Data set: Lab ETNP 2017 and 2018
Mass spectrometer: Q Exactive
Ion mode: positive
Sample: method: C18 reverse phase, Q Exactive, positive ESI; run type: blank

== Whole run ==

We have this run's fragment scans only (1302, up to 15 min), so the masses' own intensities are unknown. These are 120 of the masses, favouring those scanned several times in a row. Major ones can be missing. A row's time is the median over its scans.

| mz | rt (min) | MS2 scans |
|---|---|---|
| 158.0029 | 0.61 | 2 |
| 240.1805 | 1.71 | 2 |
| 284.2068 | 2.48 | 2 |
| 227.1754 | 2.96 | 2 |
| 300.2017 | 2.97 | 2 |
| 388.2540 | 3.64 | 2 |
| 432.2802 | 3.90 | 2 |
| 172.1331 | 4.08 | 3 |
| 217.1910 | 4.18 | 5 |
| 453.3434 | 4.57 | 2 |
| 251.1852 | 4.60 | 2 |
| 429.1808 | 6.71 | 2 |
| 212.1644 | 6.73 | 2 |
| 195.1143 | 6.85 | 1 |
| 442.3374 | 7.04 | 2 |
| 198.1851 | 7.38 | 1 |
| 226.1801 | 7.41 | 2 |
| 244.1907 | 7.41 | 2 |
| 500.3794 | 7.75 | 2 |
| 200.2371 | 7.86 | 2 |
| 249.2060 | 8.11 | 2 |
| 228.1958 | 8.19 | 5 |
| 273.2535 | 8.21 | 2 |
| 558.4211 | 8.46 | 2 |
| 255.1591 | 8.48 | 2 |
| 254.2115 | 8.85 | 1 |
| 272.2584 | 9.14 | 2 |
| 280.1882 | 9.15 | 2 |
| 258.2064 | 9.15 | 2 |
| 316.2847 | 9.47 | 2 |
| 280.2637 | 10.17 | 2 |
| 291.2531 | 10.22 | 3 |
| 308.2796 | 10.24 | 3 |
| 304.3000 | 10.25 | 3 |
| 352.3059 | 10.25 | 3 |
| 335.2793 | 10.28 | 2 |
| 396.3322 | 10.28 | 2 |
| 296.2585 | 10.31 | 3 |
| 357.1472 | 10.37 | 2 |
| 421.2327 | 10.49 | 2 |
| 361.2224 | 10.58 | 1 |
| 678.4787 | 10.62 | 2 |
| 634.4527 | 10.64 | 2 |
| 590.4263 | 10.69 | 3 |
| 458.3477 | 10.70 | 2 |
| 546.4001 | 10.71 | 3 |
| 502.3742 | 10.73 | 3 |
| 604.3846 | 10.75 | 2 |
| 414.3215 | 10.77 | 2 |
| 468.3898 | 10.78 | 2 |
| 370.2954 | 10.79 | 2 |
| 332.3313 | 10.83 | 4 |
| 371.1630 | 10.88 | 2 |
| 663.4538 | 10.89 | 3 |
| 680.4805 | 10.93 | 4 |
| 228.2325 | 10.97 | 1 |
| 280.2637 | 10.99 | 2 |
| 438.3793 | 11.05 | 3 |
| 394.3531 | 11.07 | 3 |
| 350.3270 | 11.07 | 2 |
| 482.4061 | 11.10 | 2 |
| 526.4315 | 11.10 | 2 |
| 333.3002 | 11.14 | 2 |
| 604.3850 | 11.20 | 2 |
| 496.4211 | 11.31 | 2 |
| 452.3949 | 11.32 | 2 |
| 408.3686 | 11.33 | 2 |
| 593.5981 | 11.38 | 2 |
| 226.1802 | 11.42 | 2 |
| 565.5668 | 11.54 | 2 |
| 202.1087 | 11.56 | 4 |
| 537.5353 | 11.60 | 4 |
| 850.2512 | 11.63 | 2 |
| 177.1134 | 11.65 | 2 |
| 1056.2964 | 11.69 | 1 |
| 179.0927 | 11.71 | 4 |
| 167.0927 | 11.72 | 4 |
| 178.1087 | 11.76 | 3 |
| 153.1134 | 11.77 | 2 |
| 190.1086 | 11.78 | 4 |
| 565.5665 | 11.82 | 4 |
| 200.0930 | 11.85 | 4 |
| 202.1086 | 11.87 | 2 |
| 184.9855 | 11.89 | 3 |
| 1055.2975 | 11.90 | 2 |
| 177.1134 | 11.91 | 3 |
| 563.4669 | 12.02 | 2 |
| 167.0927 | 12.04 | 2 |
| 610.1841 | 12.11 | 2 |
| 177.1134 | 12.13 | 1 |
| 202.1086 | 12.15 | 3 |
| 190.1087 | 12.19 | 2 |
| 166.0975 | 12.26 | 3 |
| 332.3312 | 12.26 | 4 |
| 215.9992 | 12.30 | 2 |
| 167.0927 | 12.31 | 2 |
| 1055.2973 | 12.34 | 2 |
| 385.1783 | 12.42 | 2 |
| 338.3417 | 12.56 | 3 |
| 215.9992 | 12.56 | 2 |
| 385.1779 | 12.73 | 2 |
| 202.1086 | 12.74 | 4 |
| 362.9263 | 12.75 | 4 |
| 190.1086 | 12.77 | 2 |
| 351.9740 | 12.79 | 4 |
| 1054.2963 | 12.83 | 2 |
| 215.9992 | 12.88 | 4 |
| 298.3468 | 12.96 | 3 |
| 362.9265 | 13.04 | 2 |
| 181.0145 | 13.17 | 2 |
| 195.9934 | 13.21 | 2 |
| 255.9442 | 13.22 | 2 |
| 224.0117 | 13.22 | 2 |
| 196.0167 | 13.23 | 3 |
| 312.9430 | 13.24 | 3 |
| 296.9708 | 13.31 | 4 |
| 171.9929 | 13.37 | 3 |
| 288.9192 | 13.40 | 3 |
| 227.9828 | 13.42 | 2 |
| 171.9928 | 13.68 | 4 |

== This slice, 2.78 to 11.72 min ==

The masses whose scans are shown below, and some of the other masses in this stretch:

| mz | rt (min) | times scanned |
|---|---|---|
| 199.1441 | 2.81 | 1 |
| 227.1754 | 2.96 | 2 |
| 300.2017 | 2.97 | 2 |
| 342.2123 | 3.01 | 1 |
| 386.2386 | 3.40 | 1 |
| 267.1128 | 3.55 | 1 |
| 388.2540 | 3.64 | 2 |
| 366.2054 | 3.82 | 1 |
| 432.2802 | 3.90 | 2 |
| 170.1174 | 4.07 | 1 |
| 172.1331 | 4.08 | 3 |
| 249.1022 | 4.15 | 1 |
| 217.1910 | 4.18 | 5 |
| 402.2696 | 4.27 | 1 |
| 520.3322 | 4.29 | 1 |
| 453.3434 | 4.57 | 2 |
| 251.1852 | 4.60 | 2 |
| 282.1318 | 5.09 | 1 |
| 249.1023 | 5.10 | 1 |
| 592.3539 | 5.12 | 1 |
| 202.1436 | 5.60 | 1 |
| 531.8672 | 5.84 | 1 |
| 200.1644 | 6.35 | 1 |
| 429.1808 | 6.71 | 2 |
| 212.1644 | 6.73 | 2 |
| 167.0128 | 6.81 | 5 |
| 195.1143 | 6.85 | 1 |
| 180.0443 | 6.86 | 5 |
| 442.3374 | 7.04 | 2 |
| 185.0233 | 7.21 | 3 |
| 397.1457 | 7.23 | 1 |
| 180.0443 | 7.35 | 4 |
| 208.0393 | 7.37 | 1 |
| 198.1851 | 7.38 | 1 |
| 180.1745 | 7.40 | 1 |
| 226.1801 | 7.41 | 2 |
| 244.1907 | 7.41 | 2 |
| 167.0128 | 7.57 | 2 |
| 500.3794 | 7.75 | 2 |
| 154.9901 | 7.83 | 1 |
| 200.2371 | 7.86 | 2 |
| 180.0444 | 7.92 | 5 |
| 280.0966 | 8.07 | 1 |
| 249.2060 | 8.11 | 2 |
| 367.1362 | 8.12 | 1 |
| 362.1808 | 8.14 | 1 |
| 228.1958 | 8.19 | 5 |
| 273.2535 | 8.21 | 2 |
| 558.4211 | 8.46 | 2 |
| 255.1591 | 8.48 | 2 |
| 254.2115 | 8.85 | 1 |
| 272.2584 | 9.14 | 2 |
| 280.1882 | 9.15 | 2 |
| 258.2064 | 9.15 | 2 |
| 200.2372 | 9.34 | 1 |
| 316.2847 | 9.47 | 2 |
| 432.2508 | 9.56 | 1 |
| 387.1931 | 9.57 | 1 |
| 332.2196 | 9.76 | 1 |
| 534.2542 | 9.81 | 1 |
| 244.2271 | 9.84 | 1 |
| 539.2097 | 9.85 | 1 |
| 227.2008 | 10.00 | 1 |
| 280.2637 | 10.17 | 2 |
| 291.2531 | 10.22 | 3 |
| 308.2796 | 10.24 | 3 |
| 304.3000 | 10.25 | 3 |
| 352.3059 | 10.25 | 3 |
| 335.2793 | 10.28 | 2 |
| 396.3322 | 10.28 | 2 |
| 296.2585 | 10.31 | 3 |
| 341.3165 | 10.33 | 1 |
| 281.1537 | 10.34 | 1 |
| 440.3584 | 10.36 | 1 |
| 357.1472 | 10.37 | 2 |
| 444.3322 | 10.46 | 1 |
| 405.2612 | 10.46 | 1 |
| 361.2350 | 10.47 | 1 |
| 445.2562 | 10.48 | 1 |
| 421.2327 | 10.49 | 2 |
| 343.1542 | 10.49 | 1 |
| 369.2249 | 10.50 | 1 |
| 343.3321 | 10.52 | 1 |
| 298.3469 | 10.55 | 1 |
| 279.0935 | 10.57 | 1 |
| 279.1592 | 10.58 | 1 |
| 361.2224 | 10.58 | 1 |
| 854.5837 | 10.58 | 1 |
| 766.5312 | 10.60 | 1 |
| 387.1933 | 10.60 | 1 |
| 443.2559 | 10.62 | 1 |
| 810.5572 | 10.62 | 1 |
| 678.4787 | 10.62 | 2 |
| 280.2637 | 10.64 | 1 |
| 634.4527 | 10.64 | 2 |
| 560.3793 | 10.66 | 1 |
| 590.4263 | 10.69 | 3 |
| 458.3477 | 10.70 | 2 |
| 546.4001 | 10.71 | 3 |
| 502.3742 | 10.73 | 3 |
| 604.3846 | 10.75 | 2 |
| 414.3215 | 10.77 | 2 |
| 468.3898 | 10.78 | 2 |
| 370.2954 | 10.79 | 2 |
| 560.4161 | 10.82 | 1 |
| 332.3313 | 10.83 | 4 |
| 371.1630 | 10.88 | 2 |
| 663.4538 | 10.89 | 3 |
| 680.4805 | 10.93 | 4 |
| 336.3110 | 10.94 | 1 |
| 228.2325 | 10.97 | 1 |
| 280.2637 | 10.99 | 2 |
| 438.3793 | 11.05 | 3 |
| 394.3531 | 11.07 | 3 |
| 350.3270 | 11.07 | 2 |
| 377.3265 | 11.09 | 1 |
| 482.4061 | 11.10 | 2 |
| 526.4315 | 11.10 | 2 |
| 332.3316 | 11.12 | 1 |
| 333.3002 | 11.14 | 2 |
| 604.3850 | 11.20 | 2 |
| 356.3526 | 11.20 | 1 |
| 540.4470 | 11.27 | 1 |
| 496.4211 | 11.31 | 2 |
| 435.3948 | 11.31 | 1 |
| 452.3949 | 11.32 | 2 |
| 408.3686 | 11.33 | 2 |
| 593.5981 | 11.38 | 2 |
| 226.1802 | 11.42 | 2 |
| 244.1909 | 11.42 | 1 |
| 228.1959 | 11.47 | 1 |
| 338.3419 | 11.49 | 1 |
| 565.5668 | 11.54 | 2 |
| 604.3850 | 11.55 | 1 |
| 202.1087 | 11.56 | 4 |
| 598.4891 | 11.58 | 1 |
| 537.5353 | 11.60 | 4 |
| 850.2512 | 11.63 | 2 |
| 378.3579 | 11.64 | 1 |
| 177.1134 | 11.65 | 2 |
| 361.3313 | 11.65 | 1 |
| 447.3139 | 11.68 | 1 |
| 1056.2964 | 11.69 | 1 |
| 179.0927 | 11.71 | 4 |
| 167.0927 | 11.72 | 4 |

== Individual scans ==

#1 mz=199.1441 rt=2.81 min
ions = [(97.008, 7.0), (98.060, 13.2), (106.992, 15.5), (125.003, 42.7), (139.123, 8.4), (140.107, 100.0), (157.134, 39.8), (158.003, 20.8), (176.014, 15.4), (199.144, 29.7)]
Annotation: The ion is C10H19N2O2+. This ion alone may not settle the call.
Assigned peaks:
- m/z 199.144 C10H19N2O2+ precursor
- m/z 157.134 C8H17N2O+
- m/z 140.107 C8H14NO+
- m/z 139.123 C8H15N2+
- m/z 98.060 C5H8NO+

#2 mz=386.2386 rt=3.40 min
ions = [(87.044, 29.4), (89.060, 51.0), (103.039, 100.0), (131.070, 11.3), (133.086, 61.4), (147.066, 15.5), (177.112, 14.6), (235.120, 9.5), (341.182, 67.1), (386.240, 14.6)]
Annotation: C16H36NO9+; most likely C16H32O9 as [M+NH4]+. No structure assigned.
Possible structures for C16H32O9 [M+NH4]+ (probability):
- CCOC(=O)COCCOCCOCCOCCOCCOCCO 14%
- something else 86%
Assigned peaks:
- m/z 386.240 C16H36NO9+ precursor
- m/z 341.182 C14H29O9+
- m/z 177.112 C8H17O4+
- m/z 147.066 C6H11O4+
- m/z 133.086 C6H13O3+
- m/z 131.070 C6H11O3+
- m/z 103.039 C4H7O3+
- m/z 89.060 C4H9O2+
- m/z 87.044 C4H7O2+

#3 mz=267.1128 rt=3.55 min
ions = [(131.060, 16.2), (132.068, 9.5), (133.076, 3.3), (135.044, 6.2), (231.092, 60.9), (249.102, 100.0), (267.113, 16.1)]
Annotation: C16H15N2O2+; most likely C16H14N2O2 as [M+H]+. No structure assigned.
Assigned peaks:
- m/z 267.113 C16H15N2O2+ precursor
- m/z 249.102 C16H13N2O+
- m/z 231.092 C16H11N2+
- m/z 135.044 C8H7O2+
- m/z 131.060 C8H7N2+

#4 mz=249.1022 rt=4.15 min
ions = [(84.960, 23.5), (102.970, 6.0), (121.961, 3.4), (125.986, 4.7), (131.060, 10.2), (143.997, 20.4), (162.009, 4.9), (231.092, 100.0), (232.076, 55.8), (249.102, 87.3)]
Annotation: The ion is C16H13N2O+.
Assigned peaks:
- m/z 249.102 C16H13N2O+ precursor
- m/z 232.076 C16H10NO+
- m/z 231.092 C16H11N2+
- m/z 131.060 C8H7N2+

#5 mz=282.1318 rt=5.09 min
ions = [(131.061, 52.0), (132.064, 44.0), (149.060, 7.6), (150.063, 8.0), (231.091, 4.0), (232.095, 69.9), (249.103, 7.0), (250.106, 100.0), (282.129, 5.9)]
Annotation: Tentative composition C12H21NNaO5+. This ion alone may not settle the call.
Assigned peaks:
- m/z 282.129 C12H21NNaO5+ precursor
- m/z 250.106 C11H17NNaO4+
- m/z 149.060 C9H9O2+

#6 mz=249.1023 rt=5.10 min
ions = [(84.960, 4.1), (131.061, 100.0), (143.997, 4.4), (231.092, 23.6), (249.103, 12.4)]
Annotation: The ion is C16H13N2O+.
Possible structures for C16H12N2O [M+H]+ (probability):
- 2-phenyl-1-quinoxalin-2-ylethanone, O=C(Cc1ccccc1)c1cnc2ccccc2n1 9%
- OCc1ccccc1C#Cc1ccnc2[nH]ccc12 3%
- something else 88%
Assigned peaks:
- m/z 249.103 C16H13N2O+ precursor
- m/z 231.092 C16H11N2+
- m/z 131.061 C8H7N2+

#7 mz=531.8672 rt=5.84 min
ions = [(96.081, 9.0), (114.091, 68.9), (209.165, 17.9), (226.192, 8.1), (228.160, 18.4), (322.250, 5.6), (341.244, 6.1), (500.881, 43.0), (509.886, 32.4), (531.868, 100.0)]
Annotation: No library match. Formula: undetermined. Fragments with one fitting formula: 114.091 C6H12NO+, 96.081 C6H10N+.

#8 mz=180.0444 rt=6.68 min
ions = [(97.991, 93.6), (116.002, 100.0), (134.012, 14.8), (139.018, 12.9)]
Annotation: Probably not a sample metabolite as such: calcium adduct ion, CaC6H10N3O+.

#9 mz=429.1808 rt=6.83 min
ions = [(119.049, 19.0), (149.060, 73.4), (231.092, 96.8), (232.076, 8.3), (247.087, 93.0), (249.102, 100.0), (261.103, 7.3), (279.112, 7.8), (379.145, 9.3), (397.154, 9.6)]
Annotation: C26H25N2O4+; most likely C26H24N2O4 as [M+H]+. No structure assigned.
Assigned peaks:
- m/z 397.154 C25H21N2O3+
- m/z 379.145 C25H19N2O2+
- m/z 279.112 C17H15N2O2+
- m/z 261.103 C17H13N2O+
- m/z 249.102 C16H13N2O+
- m/z 247.087 C16H11N2O+
- m/z 232.076 C16H10NO+
- m/z 231.092 C16H11N2+
- m/z 149.060 C9H9O2+
- m/z 119.049 C8H7O+

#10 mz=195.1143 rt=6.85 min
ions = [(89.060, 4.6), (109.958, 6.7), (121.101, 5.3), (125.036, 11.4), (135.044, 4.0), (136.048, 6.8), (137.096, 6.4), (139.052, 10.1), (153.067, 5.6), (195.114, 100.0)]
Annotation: [M+H]+ of C8H19O3P; a weak lead is Octylphosphonic acid, CCCCCCCCP(=O)(O)O or something close to it.

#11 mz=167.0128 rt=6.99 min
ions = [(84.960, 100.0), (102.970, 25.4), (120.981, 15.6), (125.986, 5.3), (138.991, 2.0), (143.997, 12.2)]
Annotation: Likely inorganic or metal-containing ion.

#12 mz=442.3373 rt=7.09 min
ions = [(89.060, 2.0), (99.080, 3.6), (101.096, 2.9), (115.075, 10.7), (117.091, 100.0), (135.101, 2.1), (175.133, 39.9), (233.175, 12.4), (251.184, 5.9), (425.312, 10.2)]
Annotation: [M+NH4]+ of C21H44O8, probably PPG (7), CC(O)COC(C)COC(C)COC(C)COC(C)COC(C)COC(C)CO.
Possible structures for C21H44O8 [M+NH4]+ (probability):
- PPG (7), CC(O)COC(C)COC(C)COC(C)COC(C)COC(C)COC(C)CO 76%
- CC(O)COCC(C)OCC(C)OCC(C)OCC(C)OCC(C)OCC(C)O 4%
- something else 20%
Assigned peaks:
- m/z 425.312 C21H45O8+
- m/z 251.184 C12H27O5+
- m/z 233.175 C12H25O4+
- m/z 175.133 C9H19O3+
- m/z 117.091 C6H13O2+
- m/z 115.075 C6H11O2+

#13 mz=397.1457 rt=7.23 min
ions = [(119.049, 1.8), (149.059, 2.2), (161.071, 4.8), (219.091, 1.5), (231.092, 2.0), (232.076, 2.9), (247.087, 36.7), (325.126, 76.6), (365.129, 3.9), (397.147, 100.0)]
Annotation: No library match. Ranked ion formulas (unconfirmed): C18H26ClN4O2S+, score 0.13.

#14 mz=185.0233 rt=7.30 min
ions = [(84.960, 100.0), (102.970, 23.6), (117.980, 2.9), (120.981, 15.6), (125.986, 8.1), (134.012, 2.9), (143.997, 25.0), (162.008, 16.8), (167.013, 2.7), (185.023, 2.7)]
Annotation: Probably not a sample metabolite as such: calcium adduct ion, CaC5H9N2O3+.

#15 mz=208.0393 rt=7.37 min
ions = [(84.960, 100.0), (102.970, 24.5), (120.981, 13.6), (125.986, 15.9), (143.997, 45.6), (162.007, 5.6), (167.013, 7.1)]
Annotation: Probably not a sample metabolite as such: calcium adduct ion, CaC7H10N3O2+.

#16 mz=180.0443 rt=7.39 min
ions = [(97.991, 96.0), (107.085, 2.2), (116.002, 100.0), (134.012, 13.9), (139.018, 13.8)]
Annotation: Probably not a sample metabolite as such: calcium adduct ion, CaC6H10N3O+.

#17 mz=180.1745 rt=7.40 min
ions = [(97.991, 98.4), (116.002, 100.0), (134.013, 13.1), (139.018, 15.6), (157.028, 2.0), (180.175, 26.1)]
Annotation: The ion is C12H22N+. This scan alone may not settle the call. Much of the strong signal is not assigned to this ion.

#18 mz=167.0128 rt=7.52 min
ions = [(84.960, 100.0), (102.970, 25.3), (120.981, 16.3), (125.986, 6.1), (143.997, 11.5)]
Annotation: Likely inorganic or metal-containing ion.

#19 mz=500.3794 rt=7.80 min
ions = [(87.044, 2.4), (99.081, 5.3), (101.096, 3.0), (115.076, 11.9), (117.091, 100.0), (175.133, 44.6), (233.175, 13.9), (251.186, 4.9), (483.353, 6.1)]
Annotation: [M+NH4]+ of C24H50O9, probably PPG (8), CC(O)COC(C)COC(C)COC(C)COC(C)COC(C)COC(C)COC(C)CO.
Possible structures for C24H50O9 [M+NH4]+ (probability):
- PPG (8), CC(O)COC(C)COC(C)COC(C)COC(C)COC(C)COC(C)COC(C)CO 77%
- OCCCOCCCOCCCOCCCOCCCOCCCOCCCOCCCO 5%
- CC(O)COC(C)COC(C)COC(C)COCC(C)OCC(C)OCC(C)OCC(C)O 4%
- something else 14%
Assigned peaks:
- m/z 483.353 C24H51O9+
- m/z 251.186 C12H27O5+
- m/z 233.175 C12H25O4+
- m/z 175.133 C9H19O3+
- m/z 117.091 C6H13O2+
- m/z 115.076 C6H11O2+
- m/z 99.081 C6H11O+

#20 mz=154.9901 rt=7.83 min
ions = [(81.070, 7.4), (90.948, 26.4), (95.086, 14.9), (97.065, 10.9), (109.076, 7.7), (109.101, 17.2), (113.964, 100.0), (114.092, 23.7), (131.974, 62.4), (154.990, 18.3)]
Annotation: Probably not a sample metabolite as such: iron adduct ion, FeC4H7N2O+.

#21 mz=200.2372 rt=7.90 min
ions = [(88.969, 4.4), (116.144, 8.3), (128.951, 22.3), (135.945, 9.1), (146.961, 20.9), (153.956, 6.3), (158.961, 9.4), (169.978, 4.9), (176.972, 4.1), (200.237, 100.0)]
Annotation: Tentative composition C13H30N+. The call may need more than this one scan.

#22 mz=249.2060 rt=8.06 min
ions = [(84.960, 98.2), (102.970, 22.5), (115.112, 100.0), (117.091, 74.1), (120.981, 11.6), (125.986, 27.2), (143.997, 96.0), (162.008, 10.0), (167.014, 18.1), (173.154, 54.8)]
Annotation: Tentative composition C13H29O4+.

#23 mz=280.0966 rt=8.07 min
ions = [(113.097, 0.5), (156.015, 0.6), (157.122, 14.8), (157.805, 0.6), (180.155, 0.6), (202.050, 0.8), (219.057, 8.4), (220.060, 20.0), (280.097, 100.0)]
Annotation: Tentative composition C18H16OP+. What was isolated is the M+1 isotope of that ion.

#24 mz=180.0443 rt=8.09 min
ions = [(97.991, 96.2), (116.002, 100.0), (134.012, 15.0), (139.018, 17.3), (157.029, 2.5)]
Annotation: Probably not a sample metabolite as such: calcium adduct ion, CaC6H10N3O+.

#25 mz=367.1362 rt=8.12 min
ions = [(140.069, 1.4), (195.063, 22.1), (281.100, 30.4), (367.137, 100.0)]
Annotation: The ion is C16H24NaO8+.
Assigned peaks:
- m/z 367.137 C16H24NaO8+ precursor
- m/z 281.100 C12H18NaO6+
- m/z 195.063 C8H12NaO4+

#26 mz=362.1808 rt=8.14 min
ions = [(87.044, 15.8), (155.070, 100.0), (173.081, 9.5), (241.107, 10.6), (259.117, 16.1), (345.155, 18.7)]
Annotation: Tentatively CC1CC(=O)OC(C)CC(=O)OC(C)CC(=O)OC(C)CC(=O)O1 (C16H24O8, [M+NH4]+).
Possible structures for C16H24O8 [M+NH4]+ (probability):
- CC1CC(=O)OC(C)CC(=O)OC(C)CC(=O)OC(C)CC(=O)O1 60%
- something else 40%
Assigned peaks:
- m/z 345.155 C16H25O8+
- m/z 259.117 C12H19O6+
- m/z 241.107 C12H17O5+
- m/z 173.081 C8H13O4+
- m/z 155.070 C8H11O3+
- m/z 87.044 C4H7O2+

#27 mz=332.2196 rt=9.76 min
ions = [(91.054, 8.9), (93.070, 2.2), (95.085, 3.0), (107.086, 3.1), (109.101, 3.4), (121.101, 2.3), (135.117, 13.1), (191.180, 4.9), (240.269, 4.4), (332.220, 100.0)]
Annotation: The ion is C18H31NNaO3+. This ion alone may not settle the call.
Assigned peaks:
- m/z 332.220 C18H31NNaO3+ precursor
- m/z 191.180 C14H23+
- m/z 135.117 C10H15+
- m/z 121.101 C9H13+
- m/z 109.101 C8H13+
- m/z 107.086 C8H11+
- m/z 95.085 C7H11+
- m/z 93.070 C7H9+
- m/z 91.054 C7H7+

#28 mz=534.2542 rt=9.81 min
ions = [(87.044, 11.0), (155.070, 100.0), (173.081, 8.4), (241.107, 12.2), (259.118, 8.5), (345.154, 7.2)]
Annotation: Tentatively CC1CC(=O)OC(C)CC(=O)OC(C)CC(=O)OC(C)CC(=O)OC(C)CC(=O)OC(C)CC(=O)O1 (C24H36O12, [M+NH4]+).
Possible structures for C24H36O12 [M+NH4]+ (probability):
- CC1CC(=O)OC(C)CC(=O)OC(C)CC(=O)OC(C)CC(=O)OC(C)CC(=O)OC(C)CC(=O)O1 61%
- CCC1OC(=O)C(CC)OC(=O)C(CC)OC(=O)C(CC)OC(=O)C(CC)OC(=O)C(CC)OC1=O 9%
- something else 30%
Assigned peaks:
- m/z 345.154 C16H25O8+
- m/z 259.118 C12H19O6+
- m/z 241.107 C12H17O5+
- m/z 173.081 C8H13O4+
- m/z 155.070 C8H11O3+
- m/z 87.044 C4H7O2+

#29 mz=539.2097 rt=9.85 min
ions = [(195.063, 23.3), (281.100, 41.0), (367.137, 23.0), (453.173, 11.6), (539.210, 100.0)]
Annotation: Elutes with scan 28, and together they fit one molecule, C24H36O12, as [M+NH4]+ there and [M+Na]+ here. That would make the ion C24H36NaO12+.
Assigned peaks:
- m/z 539.210 C24H36NaO12+ precursor
- m/z 453.173 C20H30NaO10+
- m/z 367.137 C16H24NaO8+
- m/z 281.100 C12H18NaO6+
- m/z 195.063 C8H12NaO4+

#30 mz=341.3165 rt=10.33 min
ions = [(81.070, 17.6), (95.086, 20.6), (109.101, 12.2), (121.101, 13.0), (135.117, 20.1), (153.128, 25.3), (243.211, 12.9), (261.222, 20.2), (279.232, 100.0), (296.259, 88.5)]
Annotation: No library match. Ranked ion formulas (unconfirmed): C20H41N2O2+, score 0.32. Losses from the precursor: C2H7N to 296.259. Fragments with one fitting formula: 153.128 C10H17O+, 135.117 C10H15+, 121.101 C9H13+, 109.101 C8H13+, 95.086 C7H11+, 81.070 C6H9+.

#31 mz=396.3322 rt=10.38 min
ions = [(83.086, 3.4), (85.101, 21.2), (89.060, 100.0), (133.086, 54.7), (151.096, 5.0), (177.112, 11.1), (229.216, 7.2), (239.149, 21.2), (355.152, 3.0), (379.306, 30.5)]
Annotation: [M+NH4]+ of C20H42O6; a weak lead is 2-[2-[2-[2-(2-decoxyethoxy)ethoxy]ethoxy]ethoxy]ethanol, CCCCCCCCCCOCCOCCOCCOCCOCCO or something close to it.
Assigned peaks:
- m/z 379.306 C20H43O6+
- m/z 239.149 C10H23O6+
- m/z 177.112 C8H17O4+
- m/z 151.096 C6H15O4+
- m/z 133.086 C6H13O3+
- m/z 89.060 C4H9O2+
- m/z 85.101 C6H13+

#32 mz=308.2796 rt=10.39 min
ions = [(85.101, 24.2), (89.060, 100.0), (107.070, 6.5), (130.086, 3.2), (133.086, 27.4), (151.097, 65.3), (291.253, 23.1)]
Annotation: [M+NH4]+ of C16H34O4; a weak lead is 2-[2-(2-decoxyethoxy)ethoxy]ethanol, CCCCCCCCCCOCCOCCOCCO or something close to it.
Assigned peaks:
- m/z 291.253 C16H35O4+
- m/z 151.097 C6H15O4+
- m/z 107.070 C4H11O3+
- m/z 85.101 C6H13+

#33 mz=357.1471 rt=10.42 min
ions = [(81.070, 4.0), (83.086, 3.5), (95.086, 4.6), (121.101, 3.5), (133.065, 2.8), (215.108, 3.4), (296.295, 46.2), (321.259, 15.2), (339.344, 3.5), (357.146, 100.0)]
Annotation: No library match. Formula: undetermined. Fragments with one fitting formula: 121.101 C9H13+, 95.086 C7H11+, 83.086 C6H11+, 81.070 C6H9+.

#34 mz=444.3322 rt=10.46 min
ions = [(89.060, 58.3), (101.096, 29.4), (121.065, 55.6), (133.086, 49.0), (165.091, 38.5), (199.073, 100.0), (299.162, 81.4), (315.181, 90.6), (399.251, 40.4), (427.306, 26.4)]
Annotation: The ion is C24H46NO6+.
Assigned peaks:
- m/z 427.306 C24H43O6+
- m/z 315.181 C16H27O6+
- m/z 165.091 C10H13O2+
- m/z 121.065 C8H9O+
- m/z 101.096 C6H13O+

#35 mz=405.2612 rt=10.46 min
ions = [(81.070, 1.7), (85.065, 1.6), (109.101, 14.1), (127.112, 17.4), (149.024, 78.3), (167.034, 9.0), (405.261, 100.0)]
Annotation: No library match. Ranked ion formulas (unconfirmed): C22H38NaO5+, score 0.22. Fragments with one fitting formula: 127.112 C8H15O+, 109.101 C8H13+.

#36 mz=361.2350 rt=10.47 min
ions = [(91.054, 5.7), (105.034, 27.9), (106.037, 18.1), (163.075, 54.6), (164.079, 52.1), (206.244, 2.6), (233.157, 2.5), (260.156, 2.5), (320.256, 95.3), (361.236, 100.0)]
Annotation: The ion is C20H34NaO4+. This scan alone may not settle the call.

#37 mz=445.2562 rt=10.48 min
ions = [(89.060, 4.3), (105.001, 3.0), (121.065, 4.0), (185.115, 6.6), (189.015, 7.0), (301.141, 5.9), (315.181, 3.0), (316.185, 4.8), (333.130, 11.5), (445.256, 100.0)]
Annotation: Tentative composition C24H38NaO6+.
Assigned peaks:
- m/z 445.256 C24H38NaO6+ precursor
- m/z 333.130 C16H22NaO6+
- m/z 315.181 C16H27O6+
- m/z 301.141 C16H22NaO4+
- m/z 189.015 C8H6NaO4+
- m/z 185.115 C8H18NaO3+
- m/z 121.065 C8H9O+

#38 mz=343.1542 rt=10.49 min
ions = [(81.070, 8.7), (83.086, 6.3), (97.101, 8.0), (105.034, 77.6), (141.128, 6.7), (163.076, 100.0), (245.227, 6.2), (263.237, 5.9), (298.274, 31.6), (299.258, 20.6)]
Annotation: The ion is C20H23O5+.
Assigned peaks:
- m/z 163.076 C10H11O2+
- m/z 141.128 C9H17O+
- m/z 105.034 C7H5O+
- m/z 97.101 C7H13+
- m/z 83.086 C6H11+
- m/z 81.070 C6H9+

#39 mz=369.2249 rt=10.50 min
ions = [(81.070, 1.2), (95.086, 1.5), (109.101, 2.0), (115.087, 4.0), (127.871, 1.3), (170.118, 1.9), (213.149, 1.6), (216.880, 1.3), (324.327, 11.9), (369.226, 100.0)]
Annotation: The ion is C18H34NaO6+. This ion alone may not settle the call.

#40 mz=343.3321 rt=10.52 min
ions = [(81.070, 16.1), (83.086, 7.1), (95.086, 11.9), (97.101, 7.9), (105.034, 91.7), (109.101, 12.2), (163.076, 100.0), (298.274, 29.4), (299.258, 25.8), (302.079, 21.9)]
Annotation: The ion is C20H43N2O2+. This scan alone may not settle the call.

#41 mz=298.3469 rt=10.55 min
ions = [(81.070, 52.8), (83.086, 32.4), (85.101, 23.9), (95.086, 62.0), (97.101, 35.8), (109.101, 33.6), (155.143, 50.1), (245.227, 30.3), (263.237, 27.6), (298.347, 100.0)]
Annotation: Tentative composition C20H44N+.

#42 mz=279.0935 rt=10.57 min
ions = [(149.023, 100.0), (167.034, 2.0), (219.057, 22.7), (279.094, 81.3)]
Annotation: The ion is C18H16OP+. This scan alone may not settle the call. Much of the strong signal is not assigned to this ion.

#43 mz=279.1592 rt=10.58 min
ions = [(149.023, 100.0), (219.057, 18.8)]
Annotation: C16H23O4+; most likely C16H22O4 as [M+H]+. No structure assigned.
Assigned peaks:
- m/z 149.023 C8H5O3+

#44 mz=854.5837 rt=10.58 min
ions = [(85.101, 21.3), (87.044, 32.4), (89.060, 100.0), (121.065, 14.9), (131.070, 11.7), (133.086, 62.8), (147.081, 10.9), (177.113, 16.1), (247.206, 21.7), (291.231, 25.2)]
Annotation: [M+NH4]+ of C43H80O15; a weak lead is CCCCCCCCCc1ccc(OCCOCCOCCOCCOCCOCCOCCOCCOCCOCCOCCOCCOCCOCCO)cc1 or something close to it.
Possible structures for C43H80O15 [M+NH4]+ (probability):
- CCCCCCCCCc1ccc(OCCOCCOCCOCCOCCOCCOCCOCCOCCOCCOCCOCCOCCOCCO)cc1 33%
- CCC(C)CCC(CC)c1ccc(OCCOCCOCCOCCOCCOCCOCCOCCOCCOCCOCCOCCOCCOCCO)cc1 6%
- CCCCCCC(C)(C)c1ccc(OCCOCCOCCOCCOCCOCCOCCOCCOCCOCCOCCOCCOCCOCCO)cc1 4%
- something else 57%
Assigned peaks:
- m/z 291.231 C19H31O2+
- m/z 247.206 C17H27O+
- m/z 177.113 C8H17O4+
- m/z 147.081 C10H11O+
- m/z 133.086 C6H13O3+
- m/z 131.070 C6H11O3+
- m/z 121.065 C8H9O+
- m/z 89.060 C4H9O2+
- m/z 87.044 C4H7O2+
- m/z 85.101 C6H13+

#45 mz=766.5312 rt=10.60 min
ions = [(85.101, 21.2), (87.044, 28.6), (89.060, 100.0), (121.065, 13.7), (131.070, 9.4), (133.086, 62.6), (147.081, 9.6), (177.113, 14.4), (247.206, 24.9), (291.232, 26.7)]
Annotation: [M+NH4]+ of C39H72O13; a weak lead is CCCCCCCCCc1ccc(OCCOCCOCCOCCOCCOCCOCCOCCOCCOCCOCCOCCO)cc1 or something close to it.
Possible structures for C39H72O13 [M+NH4]+ (probability):
- CCCCCCCCCc1ccc(OCCOCCOCCOCCOCCOCCOCCOCCOCCOCCOCCOCCO)cc1 33%
- CCCCCCC(C)(C)c1ccc(OCCOCCOCCOCCOCCOCCOCCOCCOCCOCCOCCOCCO)cc1 4%
- something else 63%
Assigned peaks:
- m/z 291.232 C19H31O2+
- m/z 247.206 C17H27O+
- m/z 177.113 C8H17O4+
- m/z 147.081 C10H11O+
- m/z 133.086 C6H13O3+
- m/z 131.070 C6H11O3+
- m/z 121.065 C8H9O+
- m/z 89.060 C4H9O2+
- m/z 87.044 C4H7O2+
- m/z 85.101 C6H13+

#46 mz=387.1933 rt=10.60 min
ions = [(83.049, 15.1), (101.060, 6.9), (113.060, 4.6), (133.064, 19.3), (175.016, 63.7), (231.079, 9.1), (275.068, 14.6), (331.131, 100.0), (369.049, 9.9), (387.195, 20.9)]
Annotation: Tentative composition C21H27N2O5+. This scan alone may not settle the call.

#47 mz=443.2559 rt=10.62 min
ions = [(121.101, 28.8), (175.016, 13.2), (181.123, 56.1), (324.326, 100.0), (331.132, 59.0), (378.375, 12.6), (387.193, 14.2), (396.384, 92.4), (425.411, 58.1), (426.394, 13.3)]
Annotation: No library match. Formula: undetermined. Losses from the precursor: C4H8 to 387.193. Fragments with one fitting formula: 121.101 C9H13+.

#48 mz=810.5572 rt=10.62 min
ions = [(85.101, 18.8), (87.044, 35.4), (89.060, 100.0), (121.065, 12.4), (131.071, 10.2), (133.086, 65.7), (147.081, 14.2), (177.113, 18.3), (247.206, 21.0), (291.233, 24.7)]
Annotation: [M+NH4]+ of C41H76O14; a weak lead is CCCCCCCCCc1ccc(OCCOCCOCCOCCOCCOCCOCCOCCOCCOCCOCCOCCOCCO)cc1 or something close to it.
Possible structures for C41H76O14 [M+NH4]+ (probability):
- CCCCCCCCCc1ccc(OCCOCCOCCOCCOCCOCCOCCOCCOCCOCCOCCOCCOCCO)cc1 23%
- CCCCCCC(C)(C)c1ccc(OCCOCCOCCOCCOCCOCCOCCOCCOCCOCCOCCOCCOCCO)cc1 5%
- CCC(C)CCC(CC)c1ccc(OCCOCCOCCOCCOCCOCCOCCOCCOCCOCCOCCOCCOCCO)cc1 5%
- CCCCCC(C)(CC)c1ccc(OCCOCCOCCOCCOCCOCCOCCOCCOCCOCCOCCOCCOCCO)cc1 3%
- something else 64%
Assigned peaks:
- m/z 291.233 C19H31O2+
- m/z 247.206 C17H27O+
- m/z 177.113 C8H17O4+
- m/z 147.081 C10H11O+
- m/z 133.086 C6H13O3+
- m/z 131.071 C6H11O3+
- m/z 121.065 C8H9O+
- m/z 89.060 C4H9O2+
- m/z 87.044 C4H7O2+
- m/z 85.101 C6H13+

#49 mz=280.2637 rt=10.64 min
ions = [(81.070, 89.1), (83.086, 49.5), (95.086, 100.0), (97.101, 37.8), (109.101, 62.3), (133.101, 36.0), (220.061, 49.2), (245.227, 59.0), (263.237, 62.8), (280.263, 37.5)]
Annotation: Likely the lipid FA 18:2 amide (C18H33NO, [M+H]+).
Assigned peaks:
- m/z 280.263 C18H34NO+ precursor
- m/z 263.237 C18H31O+
- m/z 245.227 C18H29+
- m/z 133.101 C10H13+
- m/z 109.101 C8H13+
- m/z 97.101 C7H13+
- m/z 95.086 C7H11+
- m/z 83.086 C6H11+
- m/z 81.070 C6H9+

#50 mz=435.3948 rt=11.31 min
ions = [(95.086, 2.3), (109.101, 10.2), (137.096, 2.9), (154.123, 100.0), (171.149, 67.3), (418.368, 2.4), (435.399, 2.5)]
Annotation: The ion is C27H51N2O2+.
Assigned peaks:
- m/z 435.399 C27H51N2O2+ precursor
- m/z 171.149 C9H19N2O+
- m/z 154.123 C9H16NO+
- m/z 109.101 C8H13+

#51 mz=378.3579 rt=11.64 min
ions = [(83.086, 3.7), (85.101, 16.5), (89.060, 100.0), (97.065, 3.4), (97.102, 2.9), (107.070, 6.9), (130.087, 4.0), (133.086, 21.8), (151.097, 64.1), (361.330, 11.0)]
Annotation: [M+NH4]+ of C21H44O4; a weak lead is 2-[2-(2-pentadecoxyethoxy)ethoxy]ethanol, CCCCCCCCCCCCCCCOCCOCCOCCO or something close to it.
Assigned peaks:
- m/z 151.097 C6H15O4+
- m/z 107.070 C4H11O3+
- m/z 85.101 C6H13+

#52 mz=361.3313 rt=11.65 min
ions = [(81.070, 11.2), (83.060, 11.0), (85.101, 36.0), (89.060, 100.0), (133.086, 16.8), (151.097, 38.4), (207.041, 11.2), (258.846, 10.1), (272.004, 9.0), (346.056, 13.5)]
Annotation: Comes out with scan 51, and together they fit one molecule, C21H44O4, as [M+NH4]+ there and [M+H]+ here. So this ion is probably C21H45O4+.
Possible structures for C21H44O4 [M+H]+ (probability):
- 2-[2-(2-pentadecoxyethoxy)ethoxy]ethanol, CCCCCCCCCCCCCCCOCCOCCOCCO 46%
- something else 54%
Assigned peaks:
- m/z 151.097 C6H15O4+
- m/z 85.101 C6H13+
- m/z 81.070 C6H9+

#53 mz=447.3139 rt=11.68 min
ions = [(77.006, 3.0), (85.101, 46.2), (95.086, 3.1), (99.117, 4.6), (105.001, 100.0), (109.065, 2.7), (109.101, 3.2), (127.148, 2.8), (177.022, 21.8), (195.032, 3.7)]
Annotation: C24H47O5S+; most likely C24H46O5S as [M+H]+. No structure assigned.
Assigned peaks:
- m/z 177.022 C6H9O4S+
- m/z 105.001 C3H5O2S+
- m/z 99.117 C7H15+
- m/z 85.101 C6H13+

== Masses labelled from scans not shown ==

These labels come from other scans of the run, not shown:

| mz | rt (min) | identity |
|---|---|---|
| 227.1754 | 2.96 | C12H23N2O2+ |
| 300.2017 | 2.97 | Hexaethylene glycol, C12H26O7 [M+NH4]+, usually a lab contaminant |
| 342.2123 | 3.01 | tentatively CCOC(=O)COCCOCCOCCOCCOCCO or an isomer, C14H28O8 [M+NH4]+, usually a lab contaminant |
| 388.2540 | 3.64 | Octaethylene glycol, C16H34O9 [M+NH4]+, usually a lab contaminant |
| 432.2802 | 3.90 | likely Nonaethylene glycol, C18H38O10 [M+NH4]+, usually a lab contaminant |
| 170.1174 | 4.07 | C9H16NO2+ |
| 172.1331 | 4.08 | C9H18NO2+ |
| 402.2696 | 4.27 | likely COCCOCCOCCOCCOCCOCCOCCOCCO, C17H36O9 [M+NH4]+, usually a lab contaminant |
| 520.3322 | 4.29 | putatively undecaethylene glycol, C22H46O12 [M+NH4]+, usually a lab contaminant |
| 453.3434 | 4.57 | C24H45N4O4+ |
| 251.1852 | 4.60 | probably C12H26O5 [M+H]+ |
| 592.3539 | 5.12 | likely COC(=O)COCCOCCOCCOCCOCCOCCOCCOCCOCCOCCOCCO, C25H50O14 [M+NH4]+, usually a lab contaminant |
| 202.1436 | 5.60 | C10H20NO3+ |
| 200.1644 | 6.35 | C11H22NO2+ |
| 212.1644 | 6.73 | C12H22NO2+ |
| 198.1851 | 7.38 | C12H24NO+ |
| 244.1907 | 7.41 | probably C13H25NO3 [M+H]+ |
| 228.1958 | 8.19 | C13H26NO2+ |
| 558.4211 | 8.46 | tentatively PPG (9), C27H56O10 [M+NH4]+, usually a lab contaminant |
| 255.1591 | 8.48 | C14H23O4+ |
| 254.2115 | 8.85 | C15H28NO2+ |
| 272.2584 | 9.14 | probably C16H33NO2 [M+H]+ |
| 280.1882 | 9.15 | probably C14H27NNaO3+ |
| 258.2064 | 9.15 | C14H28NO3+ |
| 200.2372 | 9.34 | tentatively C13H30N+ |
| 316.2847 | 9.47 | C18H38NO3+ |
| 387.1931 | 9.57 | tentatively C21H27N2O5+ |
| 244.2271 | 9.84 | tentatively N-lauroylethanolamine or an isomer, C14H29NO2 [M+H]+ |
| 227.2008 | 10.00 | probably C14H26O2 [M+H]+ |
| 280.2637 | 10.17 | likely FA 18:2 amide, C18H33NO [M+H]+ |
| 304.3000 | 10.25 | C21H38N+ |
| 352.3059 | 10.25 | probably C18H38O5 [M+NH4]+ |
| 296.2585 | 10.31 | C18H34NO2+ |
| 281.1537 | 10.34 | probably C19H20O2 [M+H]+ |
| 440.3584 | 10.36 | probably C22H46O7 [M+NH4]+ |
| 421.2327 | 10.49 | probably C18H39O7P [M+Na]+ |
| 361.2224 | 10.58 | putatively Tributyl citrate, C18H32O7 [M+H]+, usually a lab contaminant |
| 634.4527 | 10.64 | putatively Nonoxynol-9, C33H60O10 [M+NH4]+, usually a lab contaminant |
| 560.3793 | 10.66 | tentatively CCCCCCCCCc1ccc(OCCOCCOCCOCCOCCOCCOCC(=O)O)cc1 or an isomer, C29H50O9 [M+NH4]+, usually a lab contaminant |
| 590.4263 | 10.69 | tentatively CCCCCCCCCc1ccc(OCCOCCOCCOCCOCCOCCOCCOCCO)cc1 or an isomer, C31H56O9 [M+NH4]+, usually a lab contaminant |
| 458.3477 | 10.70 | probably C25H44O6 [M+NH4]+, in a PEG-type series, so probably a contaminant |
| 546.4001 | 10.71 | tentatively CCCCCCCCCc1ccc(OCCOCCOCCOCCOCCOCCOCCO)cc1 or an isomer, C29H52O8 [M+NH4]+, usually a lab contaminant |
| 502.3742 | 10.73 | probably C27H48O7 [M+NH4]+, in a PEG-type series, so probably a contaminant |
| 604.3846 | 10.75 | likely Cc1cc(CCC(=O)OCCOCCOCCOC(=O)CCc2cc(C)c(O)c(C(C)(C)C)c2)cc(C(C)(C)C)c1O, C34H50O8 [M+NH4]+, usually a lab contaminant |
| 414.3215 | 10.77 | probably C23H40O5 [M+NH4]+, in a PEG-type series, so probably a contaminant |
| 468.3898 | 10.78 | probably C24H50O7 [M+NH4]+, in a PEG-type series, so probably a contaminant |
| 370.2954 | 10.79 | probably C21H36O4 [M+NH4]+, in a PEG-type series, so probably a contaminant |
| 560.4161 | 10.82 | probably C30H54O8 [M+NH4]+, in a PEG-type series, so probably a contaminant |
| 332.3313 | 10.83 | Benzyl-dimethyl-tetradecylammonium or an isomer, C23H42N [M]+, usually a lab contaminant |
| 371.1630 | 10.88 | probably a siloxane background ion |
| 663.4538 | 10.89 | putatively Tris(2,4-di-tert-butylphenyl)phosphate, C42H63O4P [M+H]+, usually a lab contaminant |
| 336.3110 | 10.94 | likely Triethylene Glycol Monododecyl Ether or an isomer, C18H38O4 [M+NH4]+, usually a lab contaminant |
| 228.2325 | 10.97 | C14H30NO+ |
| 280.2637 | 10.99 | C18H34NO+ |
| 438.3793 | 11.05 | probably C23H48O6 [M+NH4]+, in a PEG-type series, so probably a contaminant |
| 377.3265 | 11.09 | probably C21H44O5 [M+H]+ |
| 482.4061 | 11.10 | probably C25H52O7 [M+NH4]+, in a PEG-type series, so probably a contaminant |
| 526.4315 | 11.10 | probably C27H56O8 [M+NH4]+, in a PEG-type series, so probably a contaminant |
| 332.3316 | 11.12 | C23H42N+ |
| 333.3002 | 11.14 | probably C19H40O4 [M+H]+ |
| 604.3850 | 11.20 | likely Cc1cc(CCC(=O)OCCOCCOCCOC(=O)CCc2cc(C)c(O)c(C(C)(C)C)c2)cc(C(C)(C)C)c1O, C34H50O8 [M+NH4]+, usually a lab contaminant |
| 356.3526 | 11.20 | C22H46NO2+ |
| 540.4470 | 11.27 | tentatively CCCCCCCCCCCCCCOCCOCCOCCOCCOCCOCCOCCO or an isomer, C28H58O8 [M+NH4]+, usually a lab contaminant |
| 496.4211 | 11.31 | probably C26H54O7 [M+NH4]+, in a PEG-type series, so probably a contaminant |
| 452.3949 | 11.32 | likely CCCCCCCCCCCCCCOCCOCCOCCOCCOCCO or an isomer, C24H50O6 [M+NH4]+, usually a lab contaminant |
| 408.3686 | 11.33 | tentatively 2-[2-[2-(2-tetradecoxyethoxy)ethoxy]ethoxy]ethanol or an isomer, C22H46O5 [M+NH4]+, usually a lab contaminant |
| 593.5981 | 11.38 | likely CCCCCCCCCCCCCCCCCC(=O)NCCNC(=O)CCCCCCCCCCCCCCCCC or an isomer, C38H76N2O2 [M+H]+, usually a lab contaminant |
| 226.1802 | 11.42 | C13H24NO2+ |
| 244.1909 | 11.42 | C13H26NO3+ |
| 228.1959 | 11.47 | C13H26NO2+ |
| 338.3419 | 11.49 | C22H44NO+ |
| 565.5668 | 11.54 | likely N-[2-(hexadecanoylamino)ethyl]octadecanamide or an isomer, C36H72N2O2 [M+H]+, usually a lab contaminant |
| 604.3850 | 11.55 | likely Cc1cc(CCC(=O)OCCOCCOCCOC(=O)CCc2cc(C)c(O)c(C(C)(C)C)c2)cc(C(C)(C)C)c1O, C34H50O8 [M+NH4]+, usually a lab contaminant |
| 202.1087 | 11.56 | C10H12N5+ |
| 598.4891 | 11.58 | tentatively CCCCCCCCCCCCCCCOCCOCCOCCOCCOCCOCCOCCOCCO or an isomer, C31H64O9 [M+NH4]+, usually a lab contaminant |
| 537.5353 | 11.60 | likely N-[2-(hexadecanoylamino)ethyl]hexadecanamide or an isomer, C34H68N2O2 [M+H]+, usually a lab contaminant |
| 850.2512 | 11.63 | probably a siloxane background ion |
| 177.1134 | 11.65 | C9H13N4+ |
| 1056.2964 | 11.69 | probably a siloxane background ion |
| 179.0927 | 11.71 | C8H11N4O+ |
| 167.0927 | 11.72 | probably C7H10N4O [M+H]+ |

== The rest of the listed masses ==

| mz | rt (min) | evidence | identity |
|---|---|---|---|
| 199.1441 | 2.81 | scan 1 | probably C10H19N2O2+ |
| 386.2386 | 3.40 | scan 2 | probably C16H32O9 [M+NH4]+ |
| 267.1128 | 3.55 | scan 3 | probably C16H14N2O2 [M+H]+ |
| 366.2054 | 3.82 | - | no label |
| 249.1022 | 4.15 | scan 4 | C16H13N2O+ |
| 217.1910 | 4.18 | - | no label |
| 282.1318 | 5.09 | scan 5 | tentatively C12H21NNaO5+ |
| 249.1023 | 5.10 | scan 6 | C16H13N2O+ |
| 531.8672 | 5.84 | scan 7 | no label |
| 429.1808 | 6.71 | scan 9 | probably C26H24N2O4 [M+H]+ |
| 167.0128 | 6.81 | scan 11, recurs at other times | probably an inorganic or metal-containing ion (perhaps background, or a peak's tail) |
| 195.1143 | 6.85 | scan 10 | tentatively Octylphosphonic acid or an isomer, C8H19O3P [M+H]+, usually a lab contaminant |
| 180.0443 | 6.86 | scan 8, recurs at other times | probably a calcium adduct ion (perhaps background, or a peak's tail) |
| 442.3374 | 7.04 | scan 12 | likely PPG (7), C21H44O8 [M+NH4]+, usually a lab contaminant |
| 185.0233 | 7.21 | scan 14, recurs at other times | probably a calcium adduct ion (perhaps background, or a peak's tail) |
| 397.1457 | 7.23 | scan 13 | no label |
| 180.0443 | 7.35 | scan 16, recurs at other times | probably a calcium adduct ion (perhaps background, or a peak's tail) |
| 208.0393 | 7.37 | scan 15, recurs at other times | probably a calcium adduct ion (perhaps background, or a peak's tail) |
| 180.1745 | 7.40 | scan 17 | probably C12H22N+ (the spectrum may be mixed) |
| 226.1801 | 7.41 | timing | probably [M+H-H2O]+ of the molecule that gives 244.1907 (C13H25NO3) |
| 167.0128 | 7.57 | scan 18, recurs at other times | probably an inorganic or metal-containing ion (perhaps background, or a peak's tail) |
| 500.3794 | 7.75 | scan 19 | likely PPG (8), C24H50O9 [M+NH4]+, usually a lab contaminant |
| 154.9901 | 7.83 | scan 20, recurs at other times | probably an iron adduct ion (perhaps background, or a peak's tail) |
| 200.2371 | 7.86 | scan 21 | tentatively C13H30N+ |
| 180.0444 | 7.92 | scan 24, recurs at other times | probably a calcium adduct ion (perhaps background, or a peak's tail) |
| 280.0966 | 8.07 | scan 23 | perhaps an isotope peak of C18H16OP+ |
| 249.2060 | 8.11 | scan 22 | tentatively C13H29O4+ |
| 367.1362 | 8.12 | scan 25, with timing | probably [M+Na]+ of the molecule that gives 362.1808 (tentatively CC1CC(=O)OC(C)CC(=O)OC(C)CC(=O)OC(C)CC(=O)O1) |
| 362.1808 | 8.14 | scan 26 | tentatively CC1CC(=O)OC(C)CC(=O)OC(C)CC(=O)OC(C)CC(=O)O1, C16H24O8 [M+NH4]+ |
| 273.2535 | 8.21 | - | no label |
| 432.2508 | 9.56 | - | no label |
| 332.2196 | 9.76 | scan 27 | probably C18H31NNaO3+ |
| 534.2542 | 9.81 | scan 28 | tentatively CC1CC(=O)OC(C)CC(=O)OC(C)CC(=O)OC(C)CC(=O)OC(C)CC(=O)OC(C)CC(=O)O1, C24H36O12 [M+NH4]+, usually a lab contaminant |
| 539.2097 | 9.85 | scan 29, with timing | probably [M+Na]+ of the molecule that gives 534.2542 (C24H36O12), usually a lab contaminant |
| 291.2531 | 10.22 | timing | probably [M+H]+ of the molecule that gives 308.2796 (tentatively 2-[2-(2-decoxyethoxy)ethoxy]ethanol or an isomer), usually a lab contaminant |
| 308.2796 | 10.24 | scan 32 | tentatively 2-[2-(2-decoxyethoxy)ethoxy]ethanol or an isomer, C16H34O4 [M+NH4]+, usually a lab contaminant |
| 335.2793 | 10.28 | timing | probably [M+H]+ of the molecule that gives 352.3059 (C18H38O5) |
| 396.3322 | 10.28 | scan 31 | tentatively 2-[2-[2-[2-(2-decoxyethoxy)ethoxy]ethoxy]ethoxy]ethanol or an isomer, C20H42O6 [M+NH4]+, usually a lab contaminant |
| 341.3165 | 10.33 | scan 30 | no label |
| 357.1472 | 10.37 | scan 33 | no label |
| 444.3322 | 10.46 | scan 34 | C24H46NO6+ |
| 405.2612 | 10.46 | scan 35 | no label |
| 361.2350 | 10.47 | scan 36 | probably C20H34NaO4+ |
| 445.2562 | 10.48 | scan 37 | tentatively C24H38NaO6+ |
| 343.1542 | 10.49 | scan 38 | C20H23O5+ |
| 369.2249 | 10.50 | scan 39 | probably C18H34NaO6+ |
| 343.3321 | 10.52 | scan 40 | probably C20H43N2O2+ |
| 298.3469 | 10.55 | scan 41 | tentatively C20H44N+ |
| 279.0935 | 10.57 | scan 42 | probably C18H16OP+ (the spectrum may be mixed) |
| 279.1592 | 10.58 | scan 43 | probably C16H22O4 [M+H]+ |
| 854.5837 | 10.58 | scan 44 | tentatively CCCCCCCCCc1ccc(OCCOCCOCCOCCOCCOCCOCCOCCOCCOCCOCCOCCOCCOCCO)cc1 or an isomer, C43H80O15 [M+NH4]+, usually a lab contaminant |
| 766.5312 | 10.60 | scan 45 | tentatively CCCCCCCCCc1ccc(OCCOCCOCCOCCOCCOCCOCCOCCOCCOCCOCCOCCO)cc1 or an isomer, C39H72O13 [M+NH4]+, usually a lab contaminant |
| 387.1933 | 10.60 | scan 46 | tentatively C21H27N2O5+ |
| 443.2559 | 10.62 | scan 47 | no label |
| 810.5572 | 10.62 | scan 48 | tentatively CCCCCCCCCc1ccc(OCCOCCOCCOCCOCCOCCOCCOCCOCCOCCOCCOCCOCCO)cc1 or an isomer, C41H76O14 [M+NH4]+, usually a lab contaminant |
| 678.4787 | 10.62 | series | likely an ethoxylated polymer, one of a series with steps of C2H4O |
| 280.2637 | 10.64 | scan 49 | likely FA 18:2 amide, C18H33NO [M+H]+ |
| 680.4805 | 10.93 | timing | probably [M+NH4]+ of the molecule that gives 663.4538 (putatively Tris(2,4-di-tert-butylphenyl)phosphate), usually a lab contaminant |
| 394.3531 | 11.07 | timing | probably [M+NH4]+ of the molecule that gives 377.3265 (C21H44O5) |
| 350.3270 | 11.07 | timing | probably [M+NH4]+ of the molecule that gives 333.3002 (C19H40O4) |
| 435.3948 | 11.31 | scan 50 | C27H51N2O2+ |
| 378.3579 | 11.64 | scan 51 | tentatively 2-[2-(2-pentadecoxyethoxy)ethoxy]ethanol or an isomer, C21H44O4 [M+NH4]+, usually a lab contaminant |
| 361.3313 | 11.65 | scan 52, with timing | probably [M+H]+ of the molecule that gives 378.3579 (tentatively 2-[2-(2-pentadecoxyethoxy)ethoxy]ethanol or an isomer), usually a lab contaminant |
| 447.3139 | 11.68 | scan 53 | probably C24H46O5S [M+H]+ |

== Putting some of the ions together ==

- At 7.41 min, 2 masses probably come from one molecule, C13H25NO3: 244.1907 [M+H]+ and 226.1801 [M+H-H2O]+.
- At 8.14 min, 2 masses probably come from one molecule, tentatively CC1CC(=O)OC(C)CC(=O)OC(C)CC(=O)OC(C)CC(=O)O1 (C16H24O8): 362.1808 [M+NH4]+ and 367.1362 [M+Na]+.
- At 9.81 min, 2 masses probably come from one molecule, tentatively CC1CC(=O)OC(C)CC(=O)OC(C)CC(=O)OC(C)CC(=O)OC(C)CC(=O)OC(C)CC(=O)O1 (C24H36O12), usually a lab contaminant: 534.2542 [M+NH4]+ and 539.2097 [M+Na]+.
- At 10.24 min, 2 masses probably come from one molecule, tentatively 2-[2-(2-decoxyethoxy)ethoxy]ethanol or an isomer (C16H34O4), usually a lab contaminant: 308.2796 [M+NH4]+ and 291.2531 [M+H]+.
- At 10.25 min, 2 masses probably come from one molecule, C18H38O5: 352.3059 [M+NH4]+ and 335.2793 [M+H]+.
- At 10.89 min, 2 masses probably come from one molecule, putatively Tris(2,4-di-tert-butylphenyl)phosphate (C42H63O4P), usually a lab contaminant: 663.4538 [M+H]+ and 680.4805 [M+NH4]+.
- At 11.09 min, 2 masses probably come from one molecule, C21H44O5: 377.3265 [M+H]+ and 394.3531 [M+NH4]+.
- At 11.14 min, 2 masses probably come from one molecule, C19H40O4: 333.3002 [M+H]+ and 350.3270 [M+NH4]+.
- At 11.64 min, 2 masses probably come from one molecule, tentatively 2-[2-(2-pentadecoxyethoxy)ethoxy]ethanol or an isomer (C21H44O4), usually a lab contaminant: 378.3579 [M+NH4]+ and 361.3313 [M+H]+.